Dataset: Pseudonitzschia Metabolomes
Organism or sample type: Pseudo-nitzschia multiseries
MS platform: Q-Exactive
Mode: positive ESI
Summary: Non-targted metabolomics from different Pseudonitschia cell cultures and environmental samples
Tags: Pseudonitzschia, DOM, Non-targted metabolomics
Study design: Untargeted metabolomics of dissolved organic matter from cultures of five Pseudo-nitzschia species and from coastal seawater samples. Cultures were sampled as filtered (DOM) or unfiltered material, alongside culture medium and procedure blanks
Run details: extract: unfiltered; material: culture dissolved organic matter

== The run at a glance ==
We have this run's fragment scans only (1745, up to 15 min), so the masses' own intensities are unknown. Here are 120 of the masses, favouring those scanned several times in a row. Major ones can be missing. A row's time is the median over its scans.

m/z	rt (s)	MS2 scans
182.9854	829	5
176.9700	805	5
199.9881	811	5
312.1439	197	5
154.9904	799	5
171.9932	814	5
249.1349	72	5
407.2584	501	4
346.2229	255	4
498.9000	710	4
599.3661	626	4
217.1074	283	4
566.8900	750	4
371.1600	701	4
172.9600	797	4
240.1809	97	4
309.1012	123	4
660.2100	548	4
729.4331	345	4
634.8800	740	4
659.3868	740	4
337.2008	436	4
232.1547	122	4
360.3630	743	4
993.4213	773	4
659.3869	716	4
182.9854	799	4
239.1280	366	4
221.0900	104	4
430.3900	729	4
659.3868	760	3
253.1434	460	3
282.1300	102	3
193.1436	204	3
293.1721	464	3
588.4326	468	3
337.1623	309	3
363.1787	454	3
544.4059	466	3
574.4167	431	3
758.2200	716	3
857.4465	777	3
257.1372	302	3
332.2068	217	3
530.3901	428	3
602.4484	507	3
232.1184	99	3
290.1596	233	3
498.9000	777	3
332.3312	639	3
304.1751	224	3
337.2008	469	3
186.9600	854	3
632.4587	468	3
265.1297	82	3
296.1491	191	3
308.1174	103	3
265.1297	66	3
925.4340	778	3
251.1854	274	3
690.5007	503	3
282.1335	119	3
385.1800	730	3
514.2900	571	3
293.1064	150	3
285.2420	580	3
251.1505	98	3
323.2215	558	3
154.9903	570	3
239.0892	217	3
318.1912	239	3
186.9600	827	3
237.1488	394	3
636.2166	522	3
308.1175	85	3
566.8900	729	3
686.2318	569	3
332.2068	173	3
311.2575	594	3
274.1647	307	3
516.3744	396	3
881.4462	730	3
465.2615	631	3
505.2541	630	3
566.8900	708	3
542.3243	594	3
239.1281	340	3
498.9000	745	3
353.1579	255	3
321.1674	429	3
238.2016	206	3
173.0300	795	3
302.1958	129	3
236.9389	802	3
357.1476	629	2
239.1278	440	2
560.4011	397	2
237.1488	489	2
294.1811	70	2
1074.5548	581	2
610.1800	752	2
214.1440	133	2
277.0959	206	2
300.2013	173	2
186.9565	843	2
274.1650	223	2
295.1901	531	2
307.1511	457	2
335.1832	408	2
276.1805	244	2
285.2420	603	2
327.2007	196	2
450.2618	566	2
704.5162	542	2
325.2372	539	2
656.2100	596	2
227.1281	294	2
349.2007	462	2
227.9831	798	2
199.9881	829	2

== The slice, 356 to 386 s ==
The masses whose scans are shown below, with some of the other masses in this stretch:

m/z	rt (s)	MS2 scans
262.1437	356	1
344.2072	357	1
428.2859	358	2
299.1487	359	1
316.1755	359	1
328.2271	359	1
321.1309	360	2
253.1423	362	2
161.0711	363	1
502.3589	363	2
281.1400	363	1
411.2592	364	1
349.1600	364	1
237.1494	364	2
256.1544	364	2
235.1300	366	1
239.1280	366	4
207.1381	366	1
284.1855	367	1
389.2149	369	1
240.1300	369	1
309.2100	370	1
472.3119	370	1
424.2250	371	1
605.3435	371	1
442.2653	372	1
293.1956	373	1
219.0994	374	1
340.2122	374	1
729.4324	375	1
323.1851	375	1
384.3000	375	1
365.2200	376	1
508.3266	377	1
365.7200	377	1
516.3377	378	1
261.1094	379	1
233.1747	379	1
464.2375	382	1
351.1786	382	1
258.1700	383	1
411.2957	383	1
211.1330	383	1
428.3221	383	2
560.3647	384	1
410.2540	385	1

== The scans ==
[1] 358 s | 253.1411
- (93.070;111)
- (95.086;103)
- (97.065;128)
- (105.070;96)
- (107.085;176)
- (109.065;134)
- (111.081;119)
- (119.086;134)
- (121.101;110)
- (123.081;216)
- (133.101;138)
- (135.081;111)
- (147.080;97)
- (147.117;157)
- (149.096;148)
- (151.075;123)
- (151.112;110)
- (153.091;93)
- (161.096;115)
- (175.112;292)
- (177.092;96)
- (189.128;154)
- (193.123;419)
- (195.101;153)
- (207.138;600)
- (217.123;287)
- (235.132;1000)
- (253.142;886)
Fragments with one fitting formula: 111.081 C7H11O+, 97.065 C6H9O+, 95.086 C7H11+.

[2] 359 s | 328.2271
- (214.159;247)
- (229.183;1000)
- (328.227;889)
Best ion formula, uncertain: C21H30NO2+.
Peaks:
  214.159 C15H20N+
  229.183 C16H23N+•
  328.227 C21H30NO2+ precursor

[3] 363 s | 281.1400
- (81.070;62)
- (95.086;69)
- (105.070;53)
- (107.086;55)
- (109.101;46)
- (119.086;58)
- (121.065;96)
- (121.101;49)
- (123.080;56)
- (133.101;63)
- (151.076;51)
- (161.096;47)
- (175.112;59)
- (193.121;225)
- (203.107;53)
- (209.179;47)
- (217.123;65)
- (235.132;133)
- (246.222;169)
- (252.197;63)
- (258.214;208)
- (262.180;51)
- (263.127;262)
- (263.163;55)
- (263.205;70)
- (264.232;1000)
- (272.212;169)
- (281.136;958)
Fragments with one fitting formula: 133.101 C10H13+, 119.086 C9H11+, 107.086 C8H11+, 105.070 C8H9+, 95.086 C7H11+, 81.070 C6H9+.

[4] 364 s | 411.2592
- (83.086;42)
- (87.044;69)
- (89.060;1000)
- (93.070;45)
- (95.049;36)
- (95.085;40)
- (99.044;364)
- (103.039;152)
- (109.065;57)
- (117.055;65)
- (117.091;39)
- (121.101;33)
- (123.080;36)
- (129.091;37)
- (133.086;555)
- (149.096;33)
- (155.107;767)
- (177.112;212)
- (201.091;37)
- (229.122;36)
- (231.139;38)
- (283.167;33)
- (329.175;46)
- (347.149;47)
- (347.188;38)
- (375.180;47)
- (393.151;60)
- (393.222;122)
Best ion formula, uncertain: C19H39O9+. Another ion of the same compound would help confirm this.
Peaks:
  83.086 C6H11+
  87.044 C4H7O2+
  89.060 C4H9O2+
  93.070 C7H9+
  95.085 C7H11+
  99.044 C5H7O2+
  103.039 C4H7O3+
  109.065 C7H9O+
  117.055 C5H9O3+
  133.086 C6H13O3+
  155.107 C9H15O2+
  177.112 C8H17O4+

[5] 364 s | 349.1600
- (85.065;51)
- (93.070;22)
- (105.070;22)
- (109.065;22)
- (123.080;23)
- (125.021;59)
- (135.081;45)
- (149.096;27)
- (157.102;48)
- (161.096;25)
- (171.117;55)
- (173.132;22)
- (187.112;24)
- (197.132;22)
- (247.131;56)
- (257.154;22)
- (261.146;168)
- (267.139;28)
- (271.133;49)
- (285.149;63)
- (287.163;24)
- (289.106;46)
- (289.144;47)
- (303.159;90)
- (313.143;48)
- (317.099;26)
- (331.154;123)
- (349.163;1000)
Fragments with one fitting formula: 173.132 C13H17+, 171.117 C13H15+, 157.102 C12H13+, 149.096 C10H13O+, 135.081 C9H11O+, 109.065 C7H9O+, 105.070 C8H9+, 93.070 C7H9+, 85.065 C5H9O+.

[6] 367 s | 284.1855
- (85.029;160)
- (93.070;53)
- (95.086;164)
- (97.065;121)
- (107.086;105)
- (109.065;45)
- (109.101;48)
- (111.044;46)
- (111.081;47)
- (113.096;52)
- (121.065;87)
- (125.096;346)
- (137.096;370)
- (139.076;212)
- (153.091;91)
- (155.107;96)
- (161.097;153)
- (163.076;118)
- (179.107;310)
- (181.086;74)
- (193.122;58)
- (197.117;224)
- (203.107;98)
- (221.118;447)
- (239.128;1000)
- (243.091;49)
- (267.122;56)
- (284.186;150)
Ion C15H26NO4+, likely [M+NH4]+ of C15H22O4; structure open. A better scan would help confirm this.
Peaks:
  85.029 C4H5O2+
  93.070 C7H9+
  95.086 C7H11+
  97.065 C6H9O+
  107.086 C8H11+
  109.065 C7H9O+
  109.101 C8H13+
  111.044 C6H7O2+
  111.081 C7H11O+
  113.096 C7H13O+
  121.065 C8H9O+
  125.096 C8H13O+
  137.096 C9H13O+
  139.076 C8H11O2+
  153.091 C9H13O2+
  155.107 C9H15O2+
  179.107 C11H15O2+
  181.086 C10H13O3+
  193.122 C12H17O2+ (C3H9NO2 lost)
  197.117 C11H17O3+ (C4H9NO lost)
  203.107 C13H15O2+
  221.118 C13H17O3+
  239.128 C13H19O4+ (C2H7N lost)
  284.186 C15H26NO4+ precursor

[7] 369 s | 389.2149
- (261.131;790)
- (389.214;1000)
Ion C17H34NaO8+, likely [M+Na]+ of C17H34O8; structure open. Another ion of the same compound would help confirm this.
Peaks:
  261.131 C10H22NaO6+
  389.214 C17H34NaO8+ precursor

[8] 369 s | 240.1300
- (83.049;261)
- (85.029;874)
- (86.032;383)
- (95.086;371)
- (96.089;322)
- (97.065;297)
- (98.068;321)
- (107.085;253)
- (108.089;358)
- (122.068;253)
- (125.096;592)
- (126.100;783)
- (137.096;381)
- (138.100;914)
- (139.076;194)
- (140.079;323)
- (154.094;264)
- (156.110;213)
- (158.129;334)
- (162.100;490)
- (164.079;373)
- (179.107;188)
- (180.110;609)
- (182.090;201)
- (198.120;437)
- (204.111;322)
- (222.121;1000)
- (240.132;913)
The ion is C13H19O4+. What was isolated is the M+1 isotope of that ion.

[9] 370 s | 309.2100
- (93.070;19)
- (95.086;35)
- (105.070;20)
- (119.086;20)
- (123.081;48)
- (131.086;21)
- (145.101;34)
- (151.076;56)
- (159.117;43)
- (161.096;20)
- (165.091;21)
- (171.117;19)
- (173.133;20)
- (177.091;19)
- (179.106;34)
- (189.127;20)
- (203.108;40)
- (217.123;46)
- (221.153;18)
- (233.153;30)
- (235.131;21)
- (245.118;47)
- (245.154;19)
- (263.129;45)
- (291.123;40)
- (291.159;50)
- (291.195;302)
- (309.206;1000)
Fragments with one fitting formula: 173.133 C13H17+, 159.117 C12H15+, 145.101 C11H13+, 131.086 C10H11+, 119.086 C9H11+, 105.070 C8H9+, 95.086 C7H11+, 93.070 C7H9+.

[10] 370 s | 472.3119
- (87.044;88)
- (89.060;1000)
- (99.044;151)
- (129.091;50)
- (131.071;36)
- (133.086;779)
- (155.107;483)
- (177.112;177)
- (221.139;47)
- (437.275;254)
Ion C21H46NO10+, likely [M+NH4]+ of C21H42O10; structure open.
Peaks:
  87.044 C4H7O2+
  89.060 C4H9O2+
  99.044 C5H7O2+
  129.091 C7H13O2+
  133.086 C6H13O3+
  155.107 C9H15O2+
  177.112 C8H17O4+
  221.139 C10H21O5+
  437.275 C21H41O9+ (H2O + NH3 lost)

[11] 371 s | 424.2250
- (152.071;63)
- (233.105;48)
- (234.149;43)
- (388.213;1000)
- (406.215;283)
Best ion formula, uncertain: C23H35ClNO4+. A better scan would help confirm this. Much of the strong signal is not assigned to this ion.

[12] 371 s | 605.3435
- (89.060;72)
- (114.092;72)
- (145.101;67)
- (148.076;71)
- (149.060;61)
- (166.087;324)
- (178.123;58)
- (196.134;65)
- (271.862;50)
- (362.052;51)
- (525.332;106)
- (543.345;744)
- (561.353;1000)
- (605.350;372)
Best ion formula, uncertain: C32H49N2O9+.
Peaks:
  114.092 C6H12NO+
  145.101 C11H13+
  148.076 C9H10NO+
  149.060 C9H9O2+
  166.087 C9H12NO2+
  178.123 C11H16NO+
  196.134 C11H18NO2+
  525.332 C31H45N2O5+ (CH4O4 lost)
  543.345 C31H47N2O6+ (CH2O3 lost)
  561.353 C31H49N2O7+ (CO2 lost)
  605.350 C32H49N2O9+ precursor

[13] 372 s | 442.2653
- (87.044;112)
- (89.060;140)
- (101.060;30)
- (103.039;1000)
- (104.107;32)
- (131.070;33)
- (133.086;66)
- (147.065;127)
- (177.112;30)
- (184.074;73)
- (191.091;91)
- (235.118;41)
Best ion formula, uncertain: C19H40NO10+.
Peaks:
  87.044 C4H7O2+
  89.060 C4H9O2+
  103.039 C4H7O3+
  133.086 C6H13O3+
  147.065 C6H11O4+
  191.091 C8H15O5+
  235.118 C10H19O6+

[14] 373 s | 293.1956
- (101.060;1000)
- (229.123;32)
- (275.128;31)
Ranked ion formulas (unconfirmed): C14H29O6+ 0.60. Top candidate: [M+H]+ of C14H28O6. Fragments with one fitting formula: 101.060 C5H9O2+.

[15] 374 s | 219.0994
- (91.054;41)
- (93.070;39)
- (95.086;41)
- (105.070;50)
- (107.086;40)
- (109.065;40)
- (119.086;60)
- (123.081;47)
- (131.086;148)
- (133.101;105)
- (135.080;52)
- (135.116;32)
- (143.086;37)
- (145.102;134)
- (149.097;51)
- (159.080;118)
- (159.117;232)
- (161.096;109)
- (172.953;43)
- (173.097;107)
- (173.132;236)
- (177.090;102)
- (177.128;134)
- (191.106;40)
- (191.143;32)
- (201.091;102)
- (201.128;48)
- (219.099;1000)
Ion C11H16NaO3+, likely [M+Na]+ of C11H16O3; structure open.
Peaks:
  91.054 C7H7+
  93.070 C7H9+
  95.086 C7H11+
  105.070 C8H9+
  107.086 C8H11+
  109.065 C7H9O+
  119.086 C9H11+
  123.081 C8H11O+ (C3H5NaO2 lost)
  131.086 C10H11+
  133.101 C10H13+ (CH3NaO3 lost)
  135.080 C9H11O+ (C2H5NaO2 lost)
  135.116 C10H15+ (CHNaO3 lost)
  143.086 C11H11+
  145.102 C11H13+
  149.097 C10H13O+ (CH3NaO2 lost)
  159.080 C11H11O+
  161.096 C11H13O+
  177.090 C11H13O2+
  219.099 C11H16NaO3+ precursor

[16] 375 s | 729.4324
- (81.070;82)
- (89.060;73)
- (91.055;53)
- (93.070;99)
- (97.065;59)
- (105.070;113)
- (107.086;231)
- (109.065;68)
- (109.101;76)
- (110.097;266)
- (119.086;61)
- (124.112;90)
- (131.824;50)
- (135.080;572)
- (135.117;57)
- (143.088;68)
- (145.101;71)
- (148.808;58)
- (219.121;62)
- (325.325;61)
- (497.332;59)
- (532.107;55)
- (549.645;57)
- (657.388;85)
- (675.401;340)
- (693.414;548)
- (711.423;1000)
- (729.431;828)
Ion C40H61N2O10+, likely [M+H]+ of C40H60N2O10; structure open.
Peaks:
  81.070 C6H9+
  91.055 C7H7+
  93.070 C7H9+
  97.065 C6H9O+
  105.070 C8H9+
  107.086 C8H11+
  109.065 C7H9O+
  109.101 C8H13+
  110.097 C7H12N+
  119.086 C9H11+
  124.112 C8H14N+
  135.080 C9H11O+
  135.117 C10H15+
  145.101 C11H13+
  497.332 C24H49O10+
  675.401 C40H55N2O7+ (3 H2O lost)
  693.414 C40H57N2O8+ (2 H2O lost)
  711.423 C40H59N2O9+ (H2O lost)
  729.431 C40H61N2O10+ precursor

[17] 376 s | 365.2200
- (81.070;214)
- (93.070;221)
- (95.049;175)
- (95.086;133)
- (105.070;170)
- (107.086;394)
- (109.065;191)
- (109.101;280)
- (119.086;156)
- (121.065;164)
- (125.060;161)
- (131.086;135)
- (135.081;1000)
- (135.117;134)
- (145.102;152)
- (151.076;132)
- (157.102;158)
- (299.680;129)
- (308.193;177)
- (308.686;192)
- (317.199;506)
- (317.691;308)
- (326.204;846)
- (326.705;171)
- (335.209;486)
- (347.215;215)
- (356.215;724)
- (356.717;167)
Precursor loses CH2O to 335.209. Fragments with one fitting formula: 157.102 C12H13+, 145.102 C11H13+, 135.117 C10H15+, 135.081 C9H11O+, 131.086 C10H11+, 119.086 C9H11+, 109.101 C8H13+, 109.065 C7H9O+, 107.086 C8H11+, 105.070 C8H9+, 95.086 C7H11+, 95.049 C6H7O+, 93.070 C7H9+, 81.070 C6H9+.

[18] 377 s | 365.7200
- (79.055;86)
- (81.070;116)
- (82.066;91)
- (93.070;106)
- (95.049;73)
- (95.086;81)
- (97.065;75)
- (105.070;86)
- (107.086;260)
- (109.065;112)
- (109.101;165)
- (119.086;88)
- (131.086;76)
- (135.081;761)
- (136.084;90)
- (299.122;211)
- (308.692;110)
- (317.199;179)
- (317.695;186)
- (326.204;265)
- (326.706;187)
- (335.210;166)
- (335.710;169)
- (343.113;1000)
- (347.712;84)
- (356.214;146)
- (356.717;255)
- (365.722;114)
Precursor loses CH2O to 335.710. Fragments with one fitting formula: 131.086 C10H11+, 119.086 C9H11+, 109.101 C8H13+, 109.065 C7H9O+, 107.086 C8H11+, 105.070 C8H9+, 97.065 C6H9O+, 95.086 C7H11+, 95.049 C6H7O+, 93.070 C7H9+, 82.066 C5H8N+, 81.070 C6H9+, 79.055 C6H7+.

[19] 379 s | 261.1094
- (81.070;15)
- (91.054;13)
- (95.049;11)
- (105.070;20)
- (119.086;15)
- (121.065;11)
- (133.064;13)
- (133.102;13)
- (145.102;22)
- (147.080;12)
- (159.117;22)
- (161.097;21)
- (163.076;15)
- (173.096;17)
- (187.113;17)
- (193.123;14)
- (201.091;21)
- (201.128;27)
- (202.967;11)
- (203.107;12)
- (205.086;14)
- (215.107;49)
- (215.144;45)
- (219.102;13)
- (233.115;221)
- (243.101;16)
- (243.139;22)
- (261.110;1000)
The ion is C13H18NaO4+. A better scan would help confirm this.
Peaks:
  81.070 C6H9+
  91.054 C7H7+
  95.049 C6H7O+
  105.070 C8H9+
  119.086 C9H11+
  121.065 C8H9O+
  133.064 C9H9O+
  133.102 C10H13+
  145.102 C11H13+
  147.080 C10H11O+
  159.117 C12H15+
  161.097 C11H13O+
  163.076 C10H11O2+ (C3H7NaO2 lost)
  173.096 C12H13O+
  187.113 C13H15O+
  193.123 C12H17O2+ (CHNaO2 lost)
  201.091 C13H13O2+
  203.107 C13H15O2+
  205.086 C12H13O3+
  219.102 C13H15O3+
  233.115 C12H18NaO3+ (CO lost)
  243.101 C13H16NaO3+ (H2O lost)
  261.110 C13H18NaO4+ precursor

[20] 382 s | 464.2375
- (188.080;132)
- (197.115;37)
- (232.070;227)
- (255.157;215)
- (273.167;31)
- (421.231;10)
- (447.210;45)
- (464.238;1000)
Best ion formula, uncertain: C21H35N3NaO7+. Class: Benzene and substituted derivatives.
Peaks:
  188.080 C8H11N3NaO+
  197.115 C9H18NaO3+
  232.070 C9H11N3NaO3+
  255.157 C12H24NaO4+
  273.167 C12H26NaO5+
  421.231 C20H34N2NaO6+ (HNCO lost)
  447.210 C21H32N2NaO7+ (NH3 lost)
  464.238 C21H35N3NaO7+ precursor

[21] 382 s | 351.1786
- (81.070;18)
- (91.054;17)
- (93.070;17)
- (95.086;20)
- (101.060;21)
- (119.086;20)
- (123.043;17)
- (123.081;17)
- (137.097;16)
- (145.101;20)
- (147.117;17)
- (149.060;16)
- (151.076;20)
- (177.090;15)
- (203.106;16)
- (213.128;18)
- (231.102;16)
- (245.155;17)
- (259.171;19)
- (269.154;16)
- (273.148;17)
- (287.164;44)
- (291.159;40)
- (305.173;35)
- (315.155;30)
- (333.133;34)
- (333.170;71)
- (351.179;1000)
Ion C19H27O6+, likely [M+H]+ of C19H26O6; structure open. A better scan would help confirm this.
Peaks:
  81.070 C6H9+
  91.054 C7H7+
  93.070 C7H9+
  95.086 C7H11+
  101.060 C5H9O2+
  119.086 C9H11+
  123.081 C8H11O+
  137.097 C9H13O+
  145.101 C11H13+
  147.117 C11H15+
  149.060 C9H9O2+
  151.076 C9H11O2+
  177.090 C11H13O2+
  213.128 C15H17O+
  231.102 C14H15O3+
  245.155 C16H21O2+
  269.154 C18H21O2+
  273.148 C17H21O3+ (C2H6O3 lost)
  287.164 C18H23O3+ (CH2O2 + H2O lost)
  291.159 C17H23O4+ (C2H4O2 lost)
  333.170 C19H25O5+ (H2O lost)
  351.179 C19H27O6+ precursor

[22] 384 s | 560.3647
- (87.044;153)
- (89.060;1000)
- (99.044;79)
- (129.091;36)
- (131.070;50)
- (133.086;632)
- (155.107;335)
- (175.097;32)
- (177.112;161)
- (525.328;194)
Ion C25H54NO12+, likely [M+NH4]+ of C25H50O12; structure open.
Peaks:
  87.044 C4H7O2+
  89.060 C4H9O2+
  99.044 C5H7O2+
  131.070 C6H11O3+
  133.086 C6H13O3+
  155.107 C9H15O2+
  177.112 C8H17O4+
  525.328 C25H49O11+ (H2O + NH3 lost)

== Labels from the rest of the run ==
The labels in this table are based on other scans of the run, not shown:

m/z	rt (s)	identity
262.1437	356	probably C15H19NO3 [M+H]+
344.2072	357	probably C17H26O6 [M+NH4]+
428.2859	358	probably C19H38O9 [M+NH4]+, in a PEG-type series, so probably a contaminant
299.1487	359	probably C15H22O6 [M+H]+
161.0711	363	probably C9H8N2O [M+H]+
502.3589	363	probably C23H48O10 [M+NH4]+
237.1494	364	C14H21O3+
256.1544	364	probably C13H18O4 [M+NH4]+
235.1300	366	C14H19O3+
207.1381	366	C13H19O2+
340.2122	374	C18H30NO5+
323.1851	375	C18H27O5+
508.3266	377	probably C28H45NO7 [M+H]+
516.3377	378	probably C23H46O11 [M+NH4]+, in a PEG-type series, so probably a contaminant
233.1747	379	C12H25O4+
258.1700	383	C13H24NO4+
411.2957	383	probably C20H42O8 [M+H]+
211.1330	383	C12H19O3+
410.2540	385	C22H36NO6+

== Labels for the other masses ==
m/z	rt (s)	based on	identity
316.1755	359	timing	probably [M+NH4]+ of the molecule that gives 299.1487 (C15H22O6)
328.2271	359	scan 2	tentatively C21H30NO2+
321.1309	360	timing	probably [M+Na]+ of the molecule that gives 299.1487 (C15H22O6)
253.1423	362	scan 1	no label
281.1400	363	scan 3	no label
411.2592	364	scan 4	tentatively C19H39O9+
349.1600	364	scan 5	no label
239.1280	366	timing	probably [M+H]+ of the molecule that gives 256.1544 (C13H18O4)
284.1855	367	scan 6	probably C15H22O4 [M+NH4]+
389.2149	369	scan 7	probably C17H34O8 [M+Na]+
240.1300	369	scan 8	perhaps an isotope peak of C13H19O4+
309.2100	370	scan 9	no label
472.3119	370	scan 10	probably C21H42O10 [M+NH4]+, in a PEG-type series, so probably a contaminant
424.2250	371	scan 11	tentatively C23H35ClNO4+ (the spectrum may be mixed)
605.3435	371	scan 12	tentatively C32H49N2O9+
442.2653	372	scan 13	tentatively C19H40NO10+
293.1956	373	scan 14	no label
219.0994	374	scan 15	probably C11H16O3 [M+Na]+
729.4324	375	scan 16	probably C40H60N2O10 [M+H]+
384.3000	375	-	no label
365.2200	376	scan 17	no label
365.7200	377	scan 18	no label
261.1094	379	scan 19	probably C13H18NaO4+
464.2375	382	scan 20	tentatively C21H35N3NaO7+
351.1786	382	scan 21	probably C19H26O6 [M+H]+
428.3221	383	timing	probably [M+NH4]+ of the molecule that gives 411.2957 (C20H42O8)
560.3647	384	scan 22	probably C25H50O12 [M+NH4]+, in a PEG-type series, so probably a contaminant

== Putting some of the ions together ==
- At 359 s, 3 masses probably come from one molecule, C15H22O6: 299.1487 [M+H]+, 321.1309 [M+Na]+ and 316.1755 [M+NH4]+.
- At 364 s, 2 masses probably come from one molecule, C13H18O4: 256.1544 [M+NH4]+ and 239.1280 [M+H]+.
- At 383 s, 2 masses probably come from one molecule, C20H42O8: 411.2957 [M+H]+ and 428.3221 [M+NH4]+.